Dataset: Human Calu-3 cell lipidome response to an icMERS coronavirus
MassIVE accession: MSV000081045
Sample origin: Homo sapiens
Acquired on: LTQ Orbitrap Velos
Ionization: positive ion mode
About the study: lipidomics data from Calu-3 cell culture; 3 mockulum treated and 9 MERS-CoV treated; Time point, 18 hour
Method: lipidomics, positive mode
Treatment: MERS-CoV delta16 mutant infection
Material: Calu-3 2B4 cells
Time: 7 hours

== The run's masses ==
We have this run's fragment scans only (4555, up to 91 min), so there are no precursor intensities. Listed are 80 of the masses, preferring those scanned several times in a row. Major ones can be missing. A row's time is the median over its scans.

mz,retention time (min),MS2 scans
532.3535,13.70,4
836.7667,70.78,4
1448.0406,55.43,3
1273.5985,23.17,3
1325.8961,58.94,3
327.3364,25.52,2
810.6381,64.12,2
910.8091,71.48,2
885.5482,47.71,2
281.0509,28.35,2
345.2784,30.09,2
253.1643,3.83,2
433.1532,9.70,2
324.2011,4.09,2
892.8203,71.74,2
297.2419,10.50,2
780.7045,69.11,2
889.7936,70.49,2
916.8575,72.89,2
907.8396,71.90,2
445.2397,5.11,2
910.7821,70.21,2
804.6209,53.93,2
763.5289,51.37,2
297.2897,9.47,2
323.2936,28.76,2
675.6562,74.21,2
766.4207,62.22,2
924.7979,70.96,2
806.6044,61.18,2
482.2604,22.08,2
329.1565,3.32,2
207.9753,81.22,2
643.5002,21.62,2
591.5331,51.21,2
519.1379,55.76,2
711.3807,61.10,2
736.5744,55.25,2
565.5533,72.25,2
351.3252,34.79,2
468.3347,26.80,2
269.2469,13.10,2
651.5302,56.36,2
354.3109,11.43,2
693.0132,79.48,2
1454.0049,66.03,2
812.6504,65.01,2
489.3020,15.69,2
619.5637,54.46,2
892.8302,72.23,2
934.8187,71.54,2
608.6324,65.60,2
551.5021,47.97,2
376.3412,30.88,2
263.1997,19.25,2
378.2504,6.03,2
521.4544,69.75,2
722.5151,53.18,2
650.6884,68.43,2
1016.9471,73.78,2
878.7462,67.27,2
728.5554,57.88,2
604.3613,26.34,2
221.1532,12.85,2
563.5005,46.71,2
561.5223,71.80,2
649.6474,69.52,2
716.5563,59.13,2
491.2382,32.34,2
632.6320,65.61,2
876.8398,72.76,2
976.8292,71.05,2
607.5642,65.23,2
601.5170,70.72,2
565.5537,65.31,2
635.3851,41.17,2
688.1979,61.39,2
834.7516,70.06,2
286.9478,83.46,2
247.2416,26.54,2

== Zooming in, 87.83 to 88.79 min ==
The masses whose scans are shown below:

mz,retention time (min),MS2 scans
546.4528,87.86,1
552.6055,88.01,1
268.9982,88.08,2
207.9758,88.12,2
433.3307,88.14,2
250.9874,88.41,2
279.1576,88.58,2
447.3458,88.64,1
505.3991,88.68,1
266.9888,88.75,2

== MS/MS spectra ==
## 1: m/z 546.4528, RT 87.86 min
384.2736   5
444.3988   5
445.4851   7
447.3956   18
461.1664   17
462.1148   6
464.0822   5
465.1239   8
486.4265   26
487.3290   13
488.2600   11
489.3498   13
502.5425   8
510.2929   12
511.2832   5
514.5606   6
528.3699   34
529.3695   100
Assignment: Best ion formula, uncertain: C34H60NO4+. This scan alone may not settle the call.

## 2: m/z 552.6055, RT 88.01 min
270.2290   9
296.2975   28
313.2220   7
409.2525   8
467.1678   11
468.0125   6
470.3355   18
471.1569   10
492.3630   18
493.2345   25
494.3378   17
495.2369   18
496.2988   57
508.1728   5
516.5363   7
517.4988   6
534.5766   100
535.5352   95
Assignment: Best ion formula, uncertain: C37H78NO+.

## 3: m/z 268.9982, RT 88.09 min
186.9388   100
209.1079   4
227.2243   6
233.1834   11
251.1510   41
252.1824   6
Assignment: Likely salt cluster ion: C6H9O6Na4+. This scan alone may not settle the call.

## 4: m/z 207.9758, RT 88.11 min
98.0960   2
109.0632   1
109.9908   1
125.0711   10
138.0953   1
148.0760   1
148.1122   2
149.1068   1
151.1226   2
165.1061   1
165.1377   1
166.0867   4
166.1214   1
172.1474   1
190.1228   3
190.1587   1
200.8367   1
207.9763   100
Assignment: No formula scored well. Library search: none.

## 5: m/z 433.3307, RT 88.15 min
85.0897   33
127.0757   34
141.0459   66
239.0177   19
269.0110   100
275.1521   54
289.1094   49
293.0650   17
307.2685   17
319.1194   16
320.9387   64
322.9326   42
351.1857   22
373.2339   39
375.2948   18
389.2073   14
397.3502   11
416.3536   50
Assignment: Best ion formula, uncertain: C27H45O4+. This scan alone may not settle the call. Some main peaks are unassigned, so the spectrum may be mixed.

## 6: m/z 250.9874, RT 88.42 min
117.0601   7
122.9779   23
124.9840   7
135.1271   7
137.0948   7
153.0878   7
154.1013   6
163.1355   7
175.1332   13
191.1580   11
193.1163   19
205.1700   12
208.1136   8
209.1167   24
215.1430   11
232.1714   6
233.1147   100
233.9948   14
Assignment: Reads as inorganic or metal-containing ion. This scan alone may not settle the call.

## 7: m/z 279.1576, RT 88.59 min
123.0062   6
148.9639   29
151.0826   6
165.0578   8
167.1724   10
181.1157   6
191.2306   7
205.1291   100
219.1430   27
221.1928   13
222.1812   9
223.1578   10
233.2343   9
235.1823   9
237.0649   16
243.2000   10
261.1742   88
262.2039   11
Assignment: Best ion formula, uncertain: C16H23O4+. This scan alone may not settle the call. Some main peaks are unassigned, so the spectrum may be mixed.

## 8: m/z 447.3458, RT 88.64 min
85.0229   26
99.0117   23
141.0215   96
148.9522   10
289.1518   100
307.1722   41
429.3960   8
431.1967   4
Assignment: Best ion formula, uncertain: C28H47O4+. This scan alone may not settle the call. Some main peaks are unassigned, so the spectrum may be mixed.

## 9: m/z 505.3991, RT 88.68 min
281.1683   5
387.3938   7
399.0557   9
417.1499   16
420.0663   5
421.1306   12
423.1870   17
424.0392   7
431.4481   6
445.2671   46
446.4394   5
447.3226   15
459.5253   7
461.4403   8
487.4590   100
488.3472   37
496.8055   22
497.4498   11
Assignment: Best ion formula, uncertain: C30H53N2O4+. This scan alone may not settle the call. Some main peaks are unassigned, so the spectrum may be mixed.

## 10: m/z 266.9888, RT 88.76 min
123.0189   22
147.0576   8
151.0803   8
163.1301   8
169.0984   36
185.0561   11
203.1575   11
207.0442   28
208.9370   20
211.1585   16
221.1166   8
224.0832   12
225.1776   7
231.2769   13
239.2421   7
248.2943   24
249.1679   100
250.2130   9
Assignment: Reads as inorganic or metal-containing ion. This scan alone may not settle the call.

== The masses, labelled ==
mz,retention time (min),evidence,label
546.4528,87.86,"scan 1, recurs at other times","tentatively C34H60NO4+ (perhaps background, or a peak's tail)"
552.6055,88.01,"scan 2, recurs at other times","tentatively C37H78NO+ (perhaps background, or a peak's tail)"
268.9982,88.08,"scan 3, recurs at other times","probably a salt cluster ion (perhaps background, or a peak's tail)"
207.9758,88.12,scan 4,unknown
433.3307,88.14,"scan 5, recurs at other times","tentatively C27H45O4+ (the spectrum may be mixed) (perhaps background, or a peak's tail)"
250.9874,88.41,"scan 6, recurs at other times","probably an inorganic or metal-containing ion (perhaps background, or a peak's tail)"
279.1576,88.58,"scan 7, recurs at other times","tentatively C16H23O4+ (the spectrum may be mixed) (perhaps background, or a peak's tail)"
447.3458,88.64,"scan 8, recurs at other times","tentatively C28H47O4+ (the spectrum may be mixed) (perhaps background, or a peak's tail)"
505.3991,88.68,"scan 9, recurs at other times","tentatively C30H53N2O4+ (the spectrum may be mixed) (perhaps background, or a peak's tail)"
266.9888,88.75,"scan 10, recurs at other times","probably an inorganic or metal-containing ion (perhaps background, or a peak's tail)"